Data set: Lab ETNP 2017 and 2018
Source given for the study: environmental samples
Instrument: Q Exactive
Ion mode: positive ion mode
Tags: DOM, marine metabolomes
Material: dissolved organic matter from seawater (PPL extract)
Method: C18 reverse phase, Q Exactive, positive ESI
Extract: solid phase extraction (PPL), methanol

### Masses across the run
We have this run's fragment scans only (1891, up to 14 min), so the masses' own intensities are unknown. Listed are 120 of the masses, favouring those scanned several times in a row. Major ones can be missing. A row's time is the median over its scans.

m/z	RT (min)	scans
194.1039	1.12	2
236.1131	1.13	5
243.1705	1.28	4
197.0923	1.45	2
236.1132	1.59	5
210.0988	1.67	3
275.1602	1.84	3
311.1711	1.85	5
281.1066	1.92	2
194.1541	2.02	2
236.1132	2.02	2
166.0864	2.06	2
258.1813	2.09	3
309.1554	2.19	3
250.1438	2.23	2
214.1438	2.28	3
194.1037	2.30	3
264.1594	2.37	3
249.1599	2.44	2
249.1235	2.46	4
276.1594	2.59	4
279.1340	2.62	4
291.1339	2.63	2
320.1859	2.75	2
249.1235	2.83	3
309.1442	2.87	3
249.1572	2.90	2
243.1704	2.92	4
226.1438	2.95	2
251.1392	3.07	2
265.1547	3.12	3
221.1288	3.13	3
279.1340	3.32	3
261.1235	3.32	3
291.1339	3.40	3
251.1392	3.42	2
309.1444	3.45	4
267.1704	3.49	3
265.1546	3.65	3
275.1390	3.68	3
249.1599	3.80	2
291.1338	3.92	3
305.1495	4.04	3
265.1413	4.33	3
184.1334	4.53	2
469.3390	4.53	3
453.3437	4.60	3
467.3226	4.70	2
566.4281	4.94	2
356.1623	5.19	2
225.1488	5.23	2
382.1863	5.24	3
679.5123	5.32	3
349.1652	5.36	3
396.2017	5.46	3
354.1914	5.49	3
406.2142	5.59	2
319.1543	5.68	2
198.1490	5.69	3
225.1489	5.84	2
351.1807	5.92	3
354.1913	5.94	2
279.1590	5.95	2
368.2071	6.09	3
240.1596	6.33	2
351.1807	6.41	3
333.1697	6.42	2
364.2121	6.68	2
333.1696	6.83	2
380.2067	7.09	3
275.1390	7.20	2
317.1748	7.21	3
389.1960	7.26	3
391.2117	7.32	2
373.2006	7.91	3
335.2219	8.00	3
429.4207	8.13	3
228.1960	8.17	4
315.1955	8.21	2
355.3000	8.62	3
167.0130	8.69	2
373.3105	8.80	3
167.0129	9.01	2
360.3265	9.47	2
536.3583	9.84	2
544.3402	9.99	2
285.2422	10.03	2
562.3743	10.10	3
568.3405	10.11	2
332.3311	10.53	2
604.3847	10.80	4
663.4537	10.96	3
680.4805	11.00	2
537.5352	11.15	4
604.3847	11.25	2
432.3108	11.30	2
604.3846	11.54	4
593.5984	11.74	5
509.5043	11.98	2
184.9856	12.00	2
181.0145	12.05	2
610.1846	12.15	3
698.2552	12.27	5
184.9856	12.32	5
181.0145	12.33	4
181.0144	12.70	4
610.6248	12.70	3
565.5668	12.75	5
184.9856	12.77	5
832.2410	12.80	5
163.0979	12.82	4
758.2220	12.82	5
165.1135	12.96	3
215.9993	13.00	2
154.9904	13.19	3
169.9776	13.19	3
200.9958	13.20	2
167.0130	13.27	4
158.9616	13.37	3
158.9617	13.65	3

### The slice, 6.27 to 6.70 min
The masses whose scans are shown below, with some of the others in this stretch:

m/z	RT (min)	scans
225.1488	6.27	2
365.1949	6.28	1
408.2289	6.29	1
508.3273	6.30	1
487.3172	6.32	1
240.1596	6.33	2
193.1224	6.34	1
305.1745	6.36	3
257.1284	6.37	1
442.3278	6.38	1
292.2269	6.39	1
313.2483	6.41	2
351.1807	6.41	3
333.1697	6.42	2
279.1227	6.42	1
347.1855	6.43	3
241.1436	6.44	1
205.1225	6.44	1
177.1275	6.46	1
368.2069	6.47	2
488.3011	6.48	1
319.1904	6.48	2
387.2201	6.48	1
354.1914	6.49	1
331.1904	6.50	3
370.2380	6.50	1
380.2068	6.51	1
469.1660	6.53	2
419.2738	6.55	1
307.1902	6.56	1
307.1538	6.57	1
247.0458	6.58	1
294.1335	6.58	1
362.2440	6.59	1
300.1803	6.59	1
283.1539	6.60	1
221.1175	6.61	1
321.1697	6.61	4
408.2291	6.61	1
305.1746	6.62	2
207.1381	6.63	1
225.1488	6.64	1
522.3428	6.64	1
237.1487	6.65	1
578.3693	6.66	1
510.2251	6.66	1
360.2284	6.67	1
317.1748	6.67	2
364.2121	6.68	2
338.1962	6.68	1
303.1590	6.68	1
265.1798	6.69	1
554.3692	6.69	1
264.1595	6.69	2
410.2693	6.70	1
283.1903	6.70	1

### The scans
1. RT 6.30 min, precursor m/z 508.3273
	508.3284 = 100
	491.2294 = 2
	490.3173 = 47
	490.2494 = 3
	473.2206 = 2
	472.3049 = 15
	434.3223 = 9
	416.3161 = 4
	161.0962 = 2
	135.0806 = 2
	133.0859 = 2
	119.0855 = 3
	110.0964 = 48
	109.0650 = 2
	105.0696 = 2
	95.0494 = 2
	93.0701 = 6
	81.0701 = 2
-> The ion is C28H46NO7+. Confidence 1.00.
Assigned peaks: m/z 508.3284 C28H46NO7+ precursor; m/z 490.3173 C28H44NO6+ (loss of H2O); m/z 472.3049 C28H42NO5+ (loss of 2 H2O); m/z 416.3161 C26H42NO3+ (loss of C2H4O4); m/z 161.0962 C11H13O+; m/z 135.0806 C9H11O+; m/z 119.0855 C9H11+; m/z 110.0964 C7H12N+; m/z 109.0650 C7H9O+; m/z 105.0696 C8H9+; m/z 95.0494 C6H7O+; m/z 93.0701 C7H9+; m/z 81.0701 C6H9+

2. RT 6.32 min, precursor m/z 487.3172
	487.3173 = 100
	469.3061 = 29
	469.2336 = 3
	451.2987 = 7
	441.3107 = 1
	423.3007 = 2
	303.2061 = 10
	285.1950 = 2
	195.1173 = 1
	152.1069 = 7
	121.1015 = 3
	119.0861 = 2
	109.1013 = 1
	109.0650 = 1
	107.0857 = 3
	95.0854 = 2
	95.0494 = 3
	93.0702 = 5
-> The ion is C28H43N2O5+. Confidence 1.00.
Assigned peaks: m/z 487.3173 C28H43N2O5+ precursor; m/z 469.3061 C28H41N2O4+ (loss of H2O); m/z 441.3107 C27H41N2O3+ (loss of CH2O2); m/z 423.3007 C27H39N2O2+ (loss of CH2O2 + H2O); m/z 303.2061 C18H27N2O2+; m/z 195.1173 C15H15+; m/z 152.1069 C9H14NO+; m/z 119.0861 C9H11+; m/z 109.1013 C8H13+; m/z 109.0650 C7H9O+; m/z 107.0857 C8H11+; m/z 95.0854 C7H11+; m/z 95.0494 C6H7O+; m/z 93.0702 C7H9+

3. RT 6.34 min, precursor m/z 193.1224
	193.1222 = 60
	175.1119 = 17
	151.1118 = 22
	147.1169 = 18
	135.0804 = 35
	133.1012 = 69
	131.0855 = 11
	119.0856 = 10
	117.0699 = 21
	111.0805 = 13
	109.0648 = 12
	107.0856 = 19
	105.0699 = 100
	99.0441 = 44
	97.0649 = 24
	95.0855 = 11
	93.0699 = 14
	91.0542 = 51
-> [M+H-H2O]+ of C12H18O3; probably Jasmonic acid, CCC=CCC1C(=O)CCC1CC(=O)O or a near isomer. Confidence 0.76.
Assigned peaks: m/z 193.1222 C12H17O2+ precursor; m/z 175.1119 C12H15O+ (loss of H2O); m/z 151.1118 C10H15O+ (loss of C2H2O); m/z 147.1169 C11H15+ (loss of CH2O2); m/z 135.0804 C9H11O+ (loss of C3H6O); m/z 131.0855 C10H11+ (loss of C2H6O2); m/z 119.0856 C9H11+ (loss of C3H6O2); m/z 117.0699 C9H9+ (loss of C3H8O2); m/z 111.0805 C7H11O+ (loss of C5H6O); m/z 109.0648 C7H9O+ (loss of C5H8O); m/z 107.0856 C8H11+ (loss of C4H6O2); m/z 105.0699 C8H9+ (loss of C4H8O2); m/z 99.0441 C5H7O2+ (loss of C7H10); m/z 97.0649 C6H9O+ (loss of C6H8O); m/z 95.0855 C7H11+ (loss of C5H6O2); m/z 93.0699 C7H9+; m/z 91.0542 C7H7+
Chance of each structure for C12H18O3 [M+H-H2O]+: Jasmonic acid, CCC=CCC1C(=O)CCC1CC(=O)O 0.44; something else 0.56

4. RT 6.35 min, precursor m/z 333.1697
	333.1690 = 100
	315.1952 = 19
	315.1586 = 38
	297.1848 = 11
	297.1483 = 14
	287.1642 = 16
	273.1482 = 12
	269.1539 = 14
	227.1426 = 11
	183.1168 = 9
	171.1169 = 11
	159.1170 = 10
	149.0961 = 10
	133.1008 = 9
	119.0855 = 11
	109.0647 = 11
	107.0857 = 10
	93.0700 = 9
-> The ion is C19H25O5+. Confidence 1.00.
Assigned peaks: m/z 333.1690 C19H25O5+ precursor; m/z 315.1586 C19H23O4+ (loss of H2O); m/z 297.1483 C19H21O3+ (loss of 2 H2O); m/z 287.1642 C18H23O3+ (loss of CH2O2); m/z 273.1482 C17H21O3+ (loss of C2H4O2); m/z 269.1539 C18H21O2+ (loss of CH2O2 + H2O); m/z 227.1426 C16H19O+; m/z 183.1168 C14H15+; m/z 171.1169 C13H15+; m/z 159.1170 C12H15+; m/z 149.0961 C10H13O+; m/z 119.0855 C9H11+; m/z 109.0647 C7H9O+; m/z 107.0857 C8H11+; m/z 93.0700 C7H9+

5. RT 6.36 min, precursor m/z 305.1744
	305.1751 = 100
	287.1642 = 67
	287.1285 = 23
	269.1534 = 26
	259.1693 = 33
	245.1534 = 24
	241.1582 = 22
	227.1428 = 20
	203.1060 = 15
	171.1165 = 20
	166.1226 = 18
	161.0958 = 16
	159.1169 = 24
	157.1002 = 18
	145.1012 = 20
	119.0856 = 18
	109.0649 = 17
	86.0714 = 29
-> The ion is C18H25O4+. Confidence 1.00.
Assigned peaks: m/z 305.1751 C18H25O4+ precursor; m/z 287.1642 C18H23O3+ (loss of H2O); m/z 269.1534 C18H21O2+ (loss of 2 H2O); m/z 259.1693 C17H23O2+ (loss of CH2O2); m/z 245.1534 C16H21O2+ (loss of C2H4O2); m/z 241.1582 C17H21O+ (loss of CH2O2 + H2O); m/z 227.1428 C16H19O+ (loss of C2H6O3); m/z 203.1060 C13H15O2+; m/z 171.1165 C13H15+; m/z 161.0958 C11H13O+; m/z 159.1169 C12H15+; m/z 145.1012 C11H13+; m/z 119.0856 C9H11+; m/z 109.0649 C7H9O+

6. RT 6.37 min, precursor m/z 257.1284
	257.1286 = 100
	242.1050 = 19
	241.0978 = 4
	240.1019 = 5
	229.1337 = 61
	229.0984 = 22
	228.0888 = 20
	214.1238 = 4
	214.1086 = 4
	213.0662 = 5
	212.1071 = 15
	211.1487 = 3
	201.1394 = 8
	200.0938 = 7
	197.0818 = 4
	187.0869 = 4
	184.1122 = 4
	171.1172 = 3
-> The ion is C15H17N2O2+. Confidence 1.00.
Assigned peaks: m/z 257.1286 C15H17N2O2+ precursor; m/z 242.1050 C14H14N2O2+•; m/z 241.0978 C14H13N2O2+ (loss of CH4); m/z 240.1019 C15H14NO2+ (loss of NH3); m/z 229.1337 C14H17N2O+ (loss of CO); m/z 228.0888 C13H12N2O2+•; m/z 213.0662 C12H9N2O2+ (loss of C3H8); m/z 212.1071 C14H14NO+ (loss of CH3NO); m/z 201.1394 C13H17N2+ (loss of C2O2); m/z 200.0938 C12H12N2O+•; m/z 187.0869 C11H11N2O+ (loss of C4H6O); m/z 184.1122 C13H14N+ (loss of C2H3NO2); m/z 171.1172 C13H15+ (loss of C2H2N2O2)

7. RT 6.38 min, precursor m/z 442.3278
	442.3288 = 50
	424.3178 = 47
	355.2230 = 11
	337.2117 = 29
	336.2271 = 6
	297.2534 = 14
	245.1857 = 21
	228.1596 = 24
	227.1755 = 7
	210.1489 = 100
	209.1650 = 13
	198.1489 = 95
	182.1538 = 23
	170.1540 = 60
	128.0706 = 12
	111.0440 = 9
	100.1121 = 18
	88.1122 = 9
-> C23H44N3O5+; most likely C23H43N3O5 as [M+H]+. No structure assigned. Confidence 0.98.
Assigned peaks: m/z 442.3288 C23H44N3O5+ precursor; m/z 424.3178 C23H42N3O4+ (loss of H2O); m/z 355.2230 C18H31N2O5+ (loss of C5H13N); m/z 297.2534 C17H33N2O2+; m/z 245.1857 C12H25N2O3+; m/z 228.1596 C12H22NO3+; m/z 227.1755 C12H23N2O2+; m/z 210.1489 C12H20NO2+; m/z 209.1650 C12H21N2O+; m/z 198.1489 C11H20NO2+; m/z 182.1538 C11H20NO+; m/z 170.1540 C10H20NO+; m/z 128.0706 C6H10NO2+; m/z 111.0440 C6H7O2+; m/z 100.1121 C6H14N+; m/z 88.1122 C5H14N+

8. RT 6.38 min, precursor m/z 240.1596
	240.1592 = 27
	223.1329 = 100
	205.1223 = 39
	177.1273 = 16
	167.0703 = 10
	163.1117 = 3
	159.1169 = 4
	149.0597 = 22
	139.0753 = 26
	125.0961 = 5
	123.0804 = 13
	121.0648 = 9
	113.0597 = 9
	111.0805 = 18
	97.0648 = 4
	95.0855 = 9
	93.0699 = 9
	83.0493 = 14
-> The ion is C13H22NO3+. Confidence 1.00.
Assigned peaks: m/z 240.1592 C13H22NO3+ precursor; m/z 223.1329 C13H19O3+ (loss of NH3); m/z 205.1223 C13H17O2+ (loss of H2O + NH3); m/z 177.1273 C12H17O+ (loss of CH5NO2); m/z 167.0703 C9H11O3+ (loss of C4H11N); m/z 139.0753 C8H11O2+; m/z 125.0961 C8H13O+; m/z 123.0804 C8H11O+; m/z 121.0648 C8H9O+; m/z 113.0597 C6H9O2+; m/z 111.0805 C7H11O+; m/z 97.0648 C6H9O+; m/z 95.0855 C7H11+; m/z 93.0699 C7H9+; m/z 83.0493 C5H7O+

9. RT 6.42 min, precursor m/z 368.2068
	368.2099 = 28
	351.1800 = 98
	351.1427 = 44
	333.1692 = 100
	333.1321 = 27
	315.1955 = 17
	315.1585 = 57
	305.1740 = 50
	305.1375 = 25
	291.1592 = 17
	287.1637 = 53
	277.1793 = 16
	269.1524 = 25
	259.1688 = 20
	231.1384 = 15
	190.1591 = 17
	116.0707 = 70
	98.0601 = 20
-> The ion is C19H30NO6+. Confidence 1.00.
Assigned peaks: m/z 368.2099 C19H30NO6+ precursor; m/z 351.1800 C19H27O6+ (loss of NH3); m/z 333.1692 C19H25O5+ (loss of H2O + NH3); m/z 315.1585 C19H23O4+ (loss of 2 H2O + NH3); m/z 305.1740 C18H25O4+ (loss of CH5NO2); m/z 305.1375 C17H21O5+; m/z 291.1592 C17H23O4+ (loss of C2H7NO2); m/z 287.1637 C18H23O3+; m/z 277.1793 C17H25O3+ (loss of C2H5NO3); m/z 259.1688 C17H23O2+; m/z 231.1384 C15H19O2+; m/z 190.1591 C13H20N+

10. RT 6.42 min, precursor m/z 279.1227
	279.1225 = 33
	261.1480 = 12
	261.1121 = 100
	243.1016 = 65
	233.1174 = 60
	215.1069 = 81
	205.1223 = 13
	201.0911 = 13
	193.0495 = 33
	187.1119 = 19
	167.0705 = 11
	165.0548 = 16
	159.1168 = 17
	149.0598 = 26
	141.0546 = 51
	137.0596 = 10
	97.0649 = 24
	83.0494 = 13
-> The ion is C15H19O5+. Confidence 1.00.
Assigned peaks: m/z 279.1225 C15H19O5+ precursor; m/z 261.1121 C15H17O4+ (loss of H2O); m/z 243.1016 C15H15O3+ (loss of 2 H2O); m/z 233.1174 C14H17O3+ (loss of CH2O2); m/z 215.1069 C14H15O2+ (loss of CH2O2 + H2O); m/z 205.1223 C13H17O2+ (loss of C2H2O3); m/z 201.0911 C13H13O2+ (loss of C2H6O3); m/z 193.0495 C10H9O4+ (loss of C5H10O); m/z 187.1119 C13H15O+ (loss of C2H4O4); m/z 167.0705 C9H11O3+; m/z 165.0548 C9H9O3+; m/z 159.1168 C12H15+; m/z 149.0598 C9H9O2+; m/z 141.0546 C7H9O3+; m/z 137.0596 C8H9O2+; m/z 97.0649 C6H9O+; m/z 83.0494 C5H7O+

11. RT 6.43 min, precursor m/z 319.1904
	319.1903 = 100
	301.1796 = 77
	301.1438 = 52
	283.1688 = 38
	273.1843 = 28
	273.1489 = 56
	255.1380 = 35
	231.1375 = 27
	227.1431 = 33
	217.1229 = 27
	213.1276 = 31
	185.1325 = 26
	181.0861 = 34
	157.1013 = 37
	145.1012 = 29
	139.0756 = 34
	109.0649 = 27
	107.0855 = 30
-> The ion is C19H27O4+. Confidence 1.00.
Assigned peaks: m/z 319.1903 C19H27O4+ precursor; m/z 301.1796 C19H25O3+ (loss of H2O); m/z 283.1688 C19H23O2+ (loss of 2 H2O); m/z 273.1843 C18H25O2+ (loss of CH2O2); m/z 273.1489 C17H21O3+ (loss of C2H6O); m/z 255.1380 C17H19O2+; m/z 231.1375 C15H19O2+ (loss of C4H8O2); m/z 227.1431 C16H19O+ (loss of C3H8O3); m/z 217.1229 C14H17O2+; m/z 213.1276 C15H17O+; m/z 185.1325 C14H17+; m/z 181.0861 C10H13O3+; m/z 157.1013 C12H13+; m/z 145.1012 C11H13+; m/z 139.0756 C8H11O2+; m/z 109.0649 C7H9O+; m/z 107.0855 C8H11+

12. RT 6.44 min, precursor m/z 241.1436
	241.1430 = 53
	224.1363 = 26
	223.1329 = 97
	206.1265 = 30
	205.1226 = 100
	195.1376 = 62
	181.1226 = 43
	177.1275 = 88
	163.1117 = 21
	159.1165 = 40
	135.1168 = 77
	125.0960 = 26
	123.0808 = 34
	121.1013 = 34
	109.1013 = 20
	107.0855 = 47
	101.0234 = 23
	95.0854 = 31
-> The ion is C13H21O4+. Confidence 1.00.
Assigned peaks: m/z 241.1430 C13H21O4+ precursor; m/z 223.1329 C13H19O3+ (loss of H2O); m/z 205.1226 C13H17O2+ (loss of 2 H2O); m/z 195.1376 C12H19O2+ (loss of CH2O2); m/z 181.1226 C11H17O2+ (loss of C2H4O2); m/z 177.1275 C12H17O+ (loss of CH2O2 + H2O); m/z 163.1117 C11H15O+ (loss of C2H6O3); m/z 159.1165 C12H15+; m/z 135.1168 C10H15+; m/z 125.0960 C8H13O+; m/z 123.0808 C8H11O+; m/z 109.1013 C8H13+; m/z 107.0855 C8H11+; m/z 101.0234 C4H5O3+; m/z 95.0854 C7H11+

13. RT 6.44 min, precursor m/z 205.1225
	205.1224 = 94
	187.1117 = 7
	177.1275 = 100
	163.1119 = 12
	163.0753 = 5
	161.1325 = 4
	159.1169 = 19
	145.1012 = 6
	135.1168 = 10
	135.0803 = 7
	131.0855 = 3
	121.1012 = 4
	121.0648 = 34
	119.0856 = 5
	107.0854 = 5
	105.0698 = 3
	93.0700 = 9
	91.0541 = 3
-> The ion is C13H17O2+. Confidence 1.00.
Assigned peaks: m/z 205.1224 C13H17O2+ precursor; m/z 187.1117 C13H15O+ (loss of H2O); m/z 177.1275 C12H17O+ (loss of CO); m/z 163.1119 C11H15O+ (loss of C2H2O); m/z 163.0753 C10H11O2+ (loss of C3H6); m/z 159.1169 C12H15+ (loss of CH2O2); m/z 145.1012 C11H13+ (loss of C2H4O2); m/z 135.1168 C10H15+ (loss of C3H2O2); m/z 135.0803 C9H11O+ (loss of C4H6O); m/z 121.0648 C8H9O+ (loss of C5H8O); m/z 119.0856 C9H11+ (loss of C4H6O2); m/z 107.0854 C8H11+ (loss of C5H6O2); m/z 93.0700 C7H9+

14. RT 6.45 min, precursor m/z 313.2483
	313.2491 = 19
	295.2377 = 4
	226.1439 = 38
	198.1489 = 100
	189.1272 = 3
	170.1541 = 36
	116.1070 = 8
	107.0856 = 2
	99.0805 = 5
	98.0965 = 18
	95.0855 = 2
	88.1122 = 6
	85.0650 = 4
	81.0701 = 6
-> C17H33N2O3+; most likely C17H32N2O3 as [M+H]+. No structure assigned. Confidence 0.86.
Assigned peaks: m/z 313.2491 C17H33N2O3+ precursor; m/z 295.2377 C17H31N2O2+ (loss of H2O); m/z 226.1439 C12H20NO3+ (loss of C5H13N); m/z 198.1489 C11H20NO2+; m/z 170.1541 C10H20NO+; m/z 116.1070 C6H14NO+; m/z 99.0805 C6H11O+; m/z 98.0965 C6H12N+; m/z 88.1122 C5H14N+; m/z 81.0701 C6H9+
Chance of each structure for C17H32N2O3 [M+H]+: CCCCCNC(=O)CCCCC(=O)NCCCCCC=O (in silico) 0.11; something else 0.89

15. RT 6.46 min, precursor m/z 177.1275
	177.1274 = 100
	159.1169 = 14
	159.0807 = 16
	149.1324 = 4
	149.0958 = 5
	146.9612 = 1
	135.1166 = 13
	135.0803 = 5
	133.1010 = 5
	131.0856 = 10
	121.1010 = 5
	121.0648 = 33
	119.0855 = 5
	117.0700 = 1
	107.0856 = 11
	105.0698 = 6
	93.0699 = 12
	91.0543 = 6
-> The ion is C12H17O+. Confidence 1.00.
Assigned peaks: m/z 177.1274 C12H17O+ precursor; m/z 159.1169 C12H15+ (loss of H2O); m/z 149.1324 C11H17+ (loss of CO); m/z 149.0958 C10H13O+ (loss of C2H4); m/z 135.1166 C10H15+ (loss of C2H2O); m/z 135.0803 C9H11O+ (loss of C3H6); m/z 131.0856 C10H11+ (loss of C2H6O); m/z 121.0648 C8H9O+ (loss of C4H8); m/z 119.0855 C9H11+ (loss of C3H6O); m/z 117.0700 C9H9+ (loss of C3H8O); m/z 107.0856 C8H11+ (loss of C4H6O); m/z 105.0698 C8H9+ (loss of C4H8O); m/z 93.0699 C7H9+ (loss of C5H8O); m/z 91.0543 C7H7+ (loss of C5H10O)

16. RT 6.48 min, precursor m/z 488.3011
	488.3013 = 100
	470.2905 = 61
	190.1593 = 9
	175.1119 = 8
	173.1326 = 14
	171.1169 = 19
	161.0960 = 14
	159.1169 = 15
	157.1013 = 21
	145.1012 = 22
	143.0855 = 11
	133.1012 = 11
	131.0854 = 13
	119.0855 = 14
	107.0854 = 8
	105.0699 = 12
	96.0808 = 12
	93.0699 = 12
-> The ion is C28H42NO6+. Confidence 1.00.
Assigned peaks: m/z 488.3013 C28H42NO6+ precursor; m/z 470.2905 C28H40NO5+ (loss of H2O); m/z 190.1593 C13H20N+; m/z 175.1119 C12H15O+; m/z 173.1326 C13H17+; m/z 171.1169 C13H15+; m/z 161.0960 C11H13O+; m/z 159.1169 C12H15+; m/z 157.1013 C12H13+; m/z 145.1012 C11H13+; m/z 143.0855 C11H11+; m/z 131.0854 C10H11+; m/z 119.0855 C9H11+; m/z 107.0854 C8H11+; m/z 105.0699 C8H9+; m/z 96.0808 C6H10N+; m/z 93.0699 C7H9+

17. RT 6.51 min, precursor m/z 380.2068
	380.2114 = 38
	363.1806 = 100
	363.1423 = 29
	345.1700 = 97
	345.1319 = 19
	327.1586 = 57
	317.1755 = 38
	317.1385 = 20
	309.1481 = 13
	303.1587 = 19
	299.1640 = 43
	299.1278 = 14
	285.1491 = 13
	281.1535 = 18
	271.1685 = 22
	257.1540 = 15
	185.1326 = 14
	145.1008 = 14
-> The ion is C20H30NO6+. Confidence 1.00.
Assigned peaks: m/z 380.2114 C20H30NO6+ precursor; m/z 363.1806 C20H27O6+ (loss of NH3); m/z 345.1700 C20H25O5+ (loss of H2O + NH3); m/z 327.1586 C20H23O4+ (loss of 2 H2O + NH3); m/z 317.1755 C19H25O4+ (loss of CH5NO2); m/z 317.1385 C18H21O5+; m/z 309.1481 C20H21O3+; m/z 303.1587 C18H23O4+ (loss of C2H7NO2); m/z 299.1640 C19H23O3+; m/z 299.1278 C18H19O4+; m/z 285.1491 C18H21O3+; m/z 281.1535 C19H21O2+; m/z 271.1685 C18H23O2+; m/z 257.1540 C17H21O2+; m/z 185.1326 C14H17+; m/z 145.1008 C11H13+

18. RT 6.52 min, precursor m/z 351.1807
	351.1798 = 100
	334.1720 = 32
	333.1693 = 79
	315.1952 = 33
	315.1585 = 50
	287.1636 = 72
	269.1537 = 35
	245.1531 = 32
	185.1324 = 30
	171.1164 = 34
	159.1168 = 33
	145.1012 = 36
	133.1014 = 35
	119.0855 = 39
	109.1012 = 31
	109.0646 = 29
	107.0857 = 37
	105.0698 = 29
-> The ion is C19H27O6+. Confidence 1.00.
Assigned peaks: m/z 351.1798 C19H27O6+ precursor; m/z 333.1693 C19H25O5+ (loss of H2O); m/z 315.1585 C19H23O4+ (loss of 2 H2O); m/z 287.1636 C18H23O3+ (loss of CH2O2 + H2O); m/z 269.1537 C18H21O2+; m/z 245.1531 C16H21O2+; m/z 185.1324 C14H17+; m/z 171.1164 C13H15+; m/z 159.1168 C12H15+; m/z 145.1012 C11H13+; m/z 119.0855 C9H11+; m/z 109.1012 C8H13+; m/z 109.0646 C7H9O+; m/z 107.0857 C8H11+; m/z 105.0698 C8H9+

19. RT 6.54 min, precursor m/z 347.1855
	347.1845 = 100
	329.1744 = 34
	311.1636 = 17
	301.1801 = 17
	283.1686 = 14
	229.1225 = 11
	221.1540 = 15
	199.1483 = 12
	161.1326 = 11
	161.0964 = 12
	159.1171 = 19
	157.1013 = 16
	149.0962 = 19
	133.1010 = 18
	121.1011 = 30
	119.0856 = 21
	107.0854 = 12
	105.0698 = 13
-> The ion is C20H27O5+. Confidence 1.00.
Assigned peaks: m/z 347.1845 C20H27O5+ precursor; m/z 329.1744 C20H25O4+ (loss of H2O); m/z 311.1636 C20H23O3+ (loss of 2 H2O); m/z 301.1801 C19H25O3+ (loss of CH2O2); m/z 283.1686 C19H23O2+ (loss of CH2O2 + H2O); m/z 229.1225 C15H17O2+; m/z 221.1540 C14H21O2+; m/z 199.1483 C15H19+; m/z 161.1326 C12H17+; m/z 161.0964 C11H13O+; m/z 159.1171 C12H15+; m/z 157.1013 C12H13+; m/z 149.0962 C10H13O+; m/z 119.0856 C9H11+; m/z 107.0854 C8H11+; m/z 105.0698 C8H9+

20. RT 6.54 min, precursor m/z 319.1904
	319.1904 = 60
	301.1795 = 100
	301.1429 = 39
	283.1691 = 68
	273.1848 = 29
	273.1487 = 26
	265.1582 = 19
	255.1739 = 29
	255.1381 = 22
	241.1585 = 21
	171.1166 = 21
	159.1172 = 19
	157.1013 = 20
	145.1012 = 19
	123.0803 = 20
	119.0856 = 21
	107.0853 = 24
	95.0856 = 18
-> The ion is C19H27O4+. Confidence 1.00.
Assigned peaks: m/z 319.1904 C19H27O4+ precursor; m/z 301.1795 C19H25O3+ (loss of H2O); m/z 283.1691 C19H23O2+ (loss of 2 H2O); m/z 273.1848 C18H25O2+ (loss of CH2O2); m/z 273.1487 C17H21O3+ (loss of C2H6O); m/z 265.1582 C19H21O+ (loss of 3 H2O); m/z 255.1739 C18H23O+ (loss of CH2O2 + H2O); m/z 255.1381 C17H19O2+; m/z 241.1585 C17H21O+ (loss of C2H6O3); m/z 171.1166 C13H15+; m/z 159.1172 C12H15+; m/z 157.1013 C12H13+; m/z 145.1012 C11H13+; m/z 123.0803 C8H11O+; m/z 119.0856 C9H11+; m/z 107.0853 C8H11+; m/z 95.0856 C7H11+

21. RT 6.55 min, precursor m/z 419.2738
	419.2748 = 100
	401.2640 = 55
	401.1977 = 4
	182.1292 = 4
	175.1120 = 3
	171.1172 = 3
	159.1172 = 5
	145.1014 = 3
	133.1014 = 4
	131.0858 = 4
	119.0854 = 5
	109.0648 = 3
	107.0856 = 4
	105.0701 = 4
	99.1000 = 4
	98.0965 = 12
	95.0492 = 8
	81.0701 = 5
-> Neutral losses: H2O to 401.2640. Small ions: 171.1172 C13H15+, 159.1172 C12H15+, 145.1014 C11H13+, 131.0858 C10H11+, 119.0854 C9H11+, 109.0648 C7H9O+, 107.0856 C8H11+, 105.0701 C8H9+, 98.0965 C6H12N+, 95.0492 C6H7O+, 81.0701 C6H9+. No confident formula. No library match.

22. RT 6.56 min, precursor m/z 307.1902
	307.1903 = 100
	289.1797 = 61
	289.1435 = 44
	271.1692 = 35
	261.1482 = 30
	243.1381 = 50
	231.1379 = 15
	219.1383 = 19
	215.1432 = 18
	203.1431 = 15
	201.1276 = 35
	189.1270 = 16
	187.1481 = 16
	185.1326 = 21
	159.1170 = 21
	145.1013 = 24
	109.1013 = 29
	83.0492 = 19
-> The ion is C18H27O4+. Confidence 1.00.
Assigned peaks: m/z 307.1903 C18H27O4+ precursor; m/z 289.1797 C18H25O3+ (loss of H2O); m/z 271.1692 C18H23O2+ (loss of 2 H2O); m/z 261.1482 C16H21O3+ (loss of C2H6O); m/z 243.1381 C16H19O2+; m/z 231.1379 C15H19O2+ (loss of C3H8O2); m/z 219.1383 C14H19O2+ (loss of C4H8O2); m/z 215.1432 C15H19O+ (loss of C3H8O3); m/z 203.1431 C14H19O+; m/z 201.1276 C14H17O+; m/z 189.1270 C13H17O+; m/z 187.1481 C14H19+; m/z 185.1326 C14H17+; m/z 159.1170 C12H15+; m/z 145.1013 C11H13+; m/z 109.1013 C8H13+; m/z 83.0492 C5H7O+

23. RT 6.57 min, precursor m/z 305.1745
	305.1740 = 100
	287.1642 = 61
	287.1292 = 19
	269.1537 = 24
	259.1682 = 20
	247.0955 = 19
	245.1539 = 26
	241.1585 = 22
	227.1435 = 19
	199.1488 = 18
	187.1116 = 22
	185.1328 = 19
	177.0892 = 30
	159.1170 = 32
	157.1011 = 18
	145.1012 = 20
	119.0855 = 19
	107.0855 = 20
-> The ion is C18H25O4+. Confidence 1.00.
Assigned peaks: m/z 305.1740 C18H25O4+ precursor; m/z 287.1642 C18H23O3+ (loss of H2O); m/z 269.1537 C18H21O2+ (loss of 2 H2O); m/z 245.1539 C16H21O2+ (loss of C2H4O2); m/z 241.1585 C17H21O+ (loss of CH2O2 + H2O); m/z 227.1435 C16H19O+ (loss of C2H6O3); m/z 199.1488 C15H19+; m/z 187.1116 C13H15O+; m/z 185.1328 C14H17+; m/z 159.1170 C12H15+; m/z 157.1011 C12H13+; m/z 145.1012 C11H13+; m/z 119.0855 C9H11+; m/z 107.0855 C8H11+

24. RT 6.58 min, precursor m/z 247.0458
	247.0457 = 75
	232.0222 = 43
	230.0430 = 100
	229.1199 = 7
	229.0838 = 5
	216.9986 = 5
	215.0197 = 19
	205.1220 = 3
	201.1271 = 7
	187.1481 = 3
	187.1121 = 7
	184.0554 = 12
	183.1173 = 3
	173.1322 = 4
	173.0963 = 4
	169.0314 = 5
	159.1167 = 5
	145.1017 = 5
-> C10H15O3S2+; most likely C10H14O3S2 as [M+H]+. No structure assigned. Confidence 0.93.
Assigned peaks: m/z 247.0457 C10H15O3S2+ precursor; m/z 232.0222 C9H12O3S2+•; m/z 230.0430 C10H14O2S2+•; m/z 216.9986 C8H9O3S2+ (loss of C2H6); m/z 215.0197 C9H11O2S2+ (loss of CH4O); m/z 184.0554 C9H12O2S+•; m/z 169.0314 C8H9O2S+ (loss of C2H6OS)

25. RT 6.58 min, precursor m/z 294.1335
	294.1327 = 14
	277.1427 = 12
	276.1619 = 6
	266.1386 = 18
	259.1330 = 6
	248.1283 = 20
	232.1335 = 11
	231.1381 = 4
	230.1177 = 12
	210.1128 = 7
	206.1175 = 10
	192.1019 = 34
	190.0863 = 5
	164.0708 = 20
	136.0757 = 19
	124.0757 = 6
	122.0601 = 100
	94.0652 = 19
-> The ion is C15H20NO5+. Confidence 1.00.
Assigned peaks: m/z 294.1327 C15H20NO5+ precursor; m/z 266.1386 C14H20NO4+ (loss of CO); m/z 248.1283 C14H18NO3+ (loss of CH2O2); m/z 232.1335 C14H18NO2+ (loss of CH2O3); m/z 230.1177 C14H16NO2+ (loss of CH2O2 + H2O); m/z 210.1128 C11H16NO3+ (loss of C4H4O2); m/z 206.1175 C12H16NO2+ (loss of C3H4O3); m/z 192.1019 C11H14NO2+; m/z 190.0863 C11H12NO2+; m/z 164.0708 C9H10NO2+; m/z 136.0757 C8H10NO+; m/z 124.0757 C7H10NO+; m/z 122.0601 C7H8NO+; m/z 94.0652 C6H8N+

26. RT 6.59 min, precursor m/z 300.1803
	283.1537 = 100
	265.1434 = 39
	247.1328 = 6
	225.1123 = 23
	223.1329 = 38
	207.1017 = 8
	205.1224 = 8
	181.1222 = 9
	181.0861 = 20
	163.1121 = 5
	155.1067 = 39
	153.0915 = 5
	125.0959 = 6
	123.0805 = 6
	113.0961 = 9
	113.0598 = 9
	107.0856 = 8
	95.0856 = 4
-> C15H26NO5+; most likely C15H22O5 as [M+NH4]+. No structure assigned. Confidence 0.99.
Assigned peaks: m/z 283.1537 C15H23O5+ (loss of NH3); m/z 265.1434 C15H21O4+ (loss of H2O + NH3); m/z 247.1328 C15H19O3+ (loss of 2 H2O + NH3); m/z 225.1123 C12H17O4+ (loss of C3H9NO); m/z 223.1329 C13H19O3+ (loss of C2H7NO2); m/z 207.1017 C12H15O3+; m/z 205.1224 C13H17O2+; m/z 181.1222 C11H17O2+; m/z 181.0861 C10H13O3+; m/z 163.1121 C11H15O+; m/z 155.1067 C9H15O2+; m/z 153.0915 C9H13O2+; m/z 125.0959 C8H13O+; m/z 123.0805 C8H11O+; m/z 113.0961 C7H13O+; m/z 113.0598 C6H9O2+; m/z 107.0856 C8H11+; m/z 95.0856 C7H11+

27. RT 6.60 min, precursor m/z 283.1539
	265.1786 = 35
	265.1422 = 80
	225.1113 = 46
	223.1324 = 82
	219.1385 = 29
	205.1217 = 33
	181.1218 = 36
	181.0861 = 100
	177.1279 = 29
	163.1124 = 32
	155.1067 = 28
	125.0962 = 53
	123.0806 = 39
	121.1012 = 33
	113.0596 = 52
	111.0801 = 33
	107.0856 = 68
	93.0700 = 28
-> Comes out with scan 26, and the two masses fit one molecule, C15H22O5, as [M+NH4]+ there and [M+H]+ here. The ion is then C15H23O5+.
Assigned peaks: m/z 225.1113 C12H17O4+ (loss of C3H6O); m/z 223.1324 C13H19O3+ (loss of C2H4O2); m/z 219.1385 C14H19O2+ (loss of CH2O2 + H2O); m/z 205.1217 C13H17O2+ (loss of C2H6O3); m/z 181.1218 C11H17O2+; m/z 181.0861 C10H13O3+; m/z 177.1279 C12H17O+; m/z 163.1124 C11H15O+; m/z 155.1067 C9H15O2+; m/z 125.0962 C8H13O+; m/z 123.0806 C8H11O+; m/z 113.0596 C6H9O2+; m/z 111.0801 C7H11O+; m/z 107.0856 C8H11+; m/z 93.0700 C7H9+

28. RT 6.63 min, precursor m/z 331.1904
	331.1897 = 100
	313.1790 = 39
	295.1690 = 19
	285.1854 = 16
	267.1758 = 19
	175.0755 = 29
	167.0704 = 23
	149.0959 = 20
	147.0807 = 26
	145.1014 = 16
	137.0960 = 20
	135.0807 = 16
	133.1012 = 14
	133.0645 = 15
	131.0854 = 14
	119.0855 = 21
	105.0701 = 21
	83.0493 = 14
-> The ion is C20H27O4+. Confidence 1.00. Class: Prenol lipids.
Assigned peaks: m/z 331.1897 C20H27O4+ precursor; m/z 313.1790 C20H25O3+ (loss of H2O); m/z 295.1690 C20H23O2+ (loss of 2 H2O); m/z 285.1854 C19H25O2+ (loss of CH2O2); m/z 175.0755 C11H11O2+; m/z 167.0704 C9H11O3+; m/z 149.0959 C10H13O+; m/z 147.0807 C10H11O+; m/z 145.1014 C11H13+; m/z 137.0960 C9H13O+; m/z 135.0807 C9H11O+; m/z 133.0645 C9H9O+; m/z 131.0854 C10H11+; m/z 119.0855 C9H11+; m/z 105.0701 C8H9+; m/z 83.0493 C5H7O+

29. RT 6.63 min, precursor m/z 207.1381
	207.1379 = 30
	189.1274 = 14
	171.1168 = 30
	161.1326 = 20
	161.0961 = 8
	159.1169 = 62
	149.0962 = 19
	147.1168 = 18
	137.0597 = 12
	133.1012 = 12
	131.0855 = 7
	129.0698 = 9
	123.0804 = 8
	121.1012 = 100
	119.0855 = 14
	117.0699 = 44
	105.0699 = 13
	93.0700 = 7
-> The ion is C13H19O2+. Confidence 1.00.
Assigned peaks: m/z 207.1379 C13H19O2+ precursor; m/z 189.1274 C13H17O+ (loss of H2O); m/z 171.1168 C13H15+ (loss of 2 H2O); m/z 161.1326 C12H17+ (loss of CH2O2); m/z 161.0961 C11H13O+ (loss of C2H6O); m/z 159.1169 C12H15+ (loss of CH4O2); m/z 149.0962 C10H13O+ (loss of C3H6O); m/z 147.1168 C11H15+ (loss of C2H4O2); m/z 137.0597 C8H9O2+ (loss of C5H10); m/z 131.0855 C10H11+ (loss of C3H8O2); m/z 129.0698 C10H9+; m/z 123.0804 C8H11O+ (loss of C5H8O); m/z 119.0855 C9H11+ (loss of C4H8O2); m/z 117.0699 C9H9+ (loss of C4H10O2); m/z 105.0699 C8H9+; m/z 93.0700 C7H9+

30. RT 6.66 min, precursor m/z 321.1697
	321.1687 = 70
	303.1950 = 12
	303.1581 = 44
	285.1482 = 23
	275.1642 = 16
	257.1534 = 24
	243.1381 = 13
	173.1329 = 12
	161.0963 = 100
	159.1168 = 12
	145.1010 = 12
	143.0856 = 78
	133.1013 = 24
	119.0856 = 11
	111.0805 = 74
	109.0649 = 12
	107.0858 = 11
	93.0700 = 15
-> The ion is C18H25O5+. Confidence 1.00.
Assigned peaks: m/z 321.1687 C18H25O5+ precursor; m/z 303.1581 C18H23O4+ (loss of H2O); m/z 285.1482 C18H21O3+ (loss of 2 H2O); m/z 275.1642 C17H23O3+ (loss of CH2O2); m/z 257.1534 C17H21O2+ (loss of CH2O2 + H2O); m/z 243.1381 C16H19O2+ (loss of C2H6O3); m/z 173.1329 C13H17+; m/z 161.0963 C11H13O+; m/z 159.1168 C12H15+; m/z 145.1010 C11H13+; m/z 143.0856 C11H11+; m/z 119.0856 C9H11+; m/z 111.0805 C7H11O+; m/z 109.0649 C7H9O+; m/z 107.0858 C8H11+; m/z 93.0700 C7H9+

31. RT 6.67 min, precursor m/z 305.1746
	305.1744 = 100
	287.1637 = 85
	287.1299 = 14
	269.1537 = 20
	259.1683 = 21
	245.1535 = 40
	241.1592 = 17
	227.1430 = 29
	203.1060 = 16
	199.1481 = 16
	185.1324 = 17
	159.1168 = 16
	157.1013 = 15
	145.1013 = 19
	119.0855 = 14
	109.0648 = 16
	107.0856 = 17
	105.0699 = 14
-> The ion is C18H25O4+. Confidence 1.00.
Assigned peaks: m/z 305.1744 C18H25O4+ precursor; m/z 287.1637 C18H23O3+ (loss of H2O); m/z 269.1537 C18H21O2+ (loss of 2 H2O); m/z 245.1535 C16H21O2+ (loss of C2H4O2); m/z 241.1592 C17H21O+ (loss of CH2O2 + H2O); m/z 227.1430 C16H19O+ (loss of C2H6O3); m/z 203.1060 C13H15O2+; m/z 199.1481 C15H19+; m/z 185.1324 C14H17+; m/z 159.1168 C12H15+; m/z 157.1013 C12H13+; m/z 145.1013 C11H13+; m/z 119.0855 C9H11+; m/z 109.0648 C7H9O+; m/z 107.0856 C8H11+; m/z 105.0699 C8H9+

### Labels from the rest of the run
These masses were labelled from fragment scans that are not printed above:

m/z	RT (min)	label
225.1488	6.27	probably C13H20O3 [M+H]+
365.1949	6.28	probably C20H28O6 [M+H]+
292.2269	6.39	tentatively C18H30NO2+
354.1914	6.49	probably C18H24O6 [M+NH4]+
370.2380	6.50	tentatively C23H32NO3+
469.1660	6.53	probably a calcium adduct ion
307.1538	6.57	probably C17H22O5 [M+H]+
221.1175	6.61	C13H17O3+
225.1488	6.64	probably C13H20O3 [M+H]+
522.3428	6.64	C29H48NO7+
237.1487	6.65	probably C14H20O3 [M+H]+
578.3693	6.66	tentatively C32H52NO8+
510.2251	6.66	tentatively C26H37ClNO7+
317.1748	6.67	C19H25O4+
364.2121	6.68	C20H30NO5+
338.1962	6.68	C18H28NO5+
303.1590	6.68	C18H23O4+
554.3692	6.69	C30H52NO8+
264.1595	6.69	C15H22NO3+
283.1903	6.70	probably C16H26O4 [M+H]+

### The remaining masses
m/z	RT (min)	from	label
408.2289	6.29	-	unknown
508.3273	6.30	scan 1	C28H46NO7+
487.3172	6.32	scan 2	C28H43N2O5+
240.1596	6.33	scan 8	C13H22NO3+
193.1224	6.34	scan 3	likely Jasmonic acid or an isomer, C12H18O3 [M+H-H2O]+
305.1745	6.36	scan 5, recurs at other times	C18H25O4+ (perhaps background, or a peak's tail)
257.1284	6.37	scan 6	C15H17N2O2+
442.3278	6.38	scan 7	probably C23H43N3O5 [M+H]+
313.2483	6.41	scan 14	probably C17H32N2O3 [M+H]+
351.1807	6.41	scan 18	C19H27O6+
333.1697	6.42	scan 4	C19H25O5+
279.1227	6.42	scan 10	C15H19O5+
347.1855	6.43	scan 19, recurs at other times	C20H27O5+ (perhaps background, or a peak's tail)
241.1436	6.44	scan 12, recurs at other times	C13H21O4+ (perhaps background, or a peak's tail)
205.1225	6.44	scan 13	C13H17O2+
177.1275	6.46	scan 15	C12H17O+
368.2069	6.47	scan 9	C19H30NO6+
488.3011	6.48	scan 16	C28H42NO6+
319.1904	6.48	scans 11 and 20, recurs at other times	C19H27O4+ (perhaps background, or a peak's tail)
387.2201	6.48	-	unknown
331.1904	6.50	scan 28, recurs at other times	C20H27O4+ (perhaps background, or a peak's tail)
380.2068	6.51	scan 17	C20H30NO6+
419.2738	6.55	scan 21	unknown
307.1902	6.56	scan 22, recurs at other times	C18H27O4+ (perhaps background, or a peak's tail)
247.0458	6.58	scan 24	probably C10H14O3S2 [M+H]+
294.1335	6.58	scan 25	C15H20NO5+
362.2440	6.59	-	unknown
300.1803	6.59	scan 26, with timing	probably [M+NH4]+ of the molecule that gives 283.1539 (C15H22O5)
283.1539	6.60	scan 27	probably C15H22O5 [M+H]+
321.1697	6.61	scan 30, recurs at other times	C18H25O5+ (perhaps background, or a peak's tail)
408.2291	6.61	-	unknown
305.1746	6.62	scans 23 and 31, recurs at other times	C18H25O4+ (perhaps background, or a peak's tail)
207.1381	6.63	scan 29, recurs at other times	C13H19O2+ (perhaps background, or a peak's tail)
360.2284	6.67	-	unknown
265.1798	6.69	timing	probably [M+H-H2O]+ of the molecule that gives 283.1903 (C16H26O4)
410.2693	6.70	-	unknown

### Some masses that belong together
- At 6.60 min, 2 masses probably come from one molecule, C15H22O5: 283.1539 [M+H]+ and 300.1803 [M+NH4]+.
- At 6.70 min, 2 masses probably come from one molecule, C16H26O4: 283.1903 [M+H]+ and 265.1798 [M+H-H2O]+.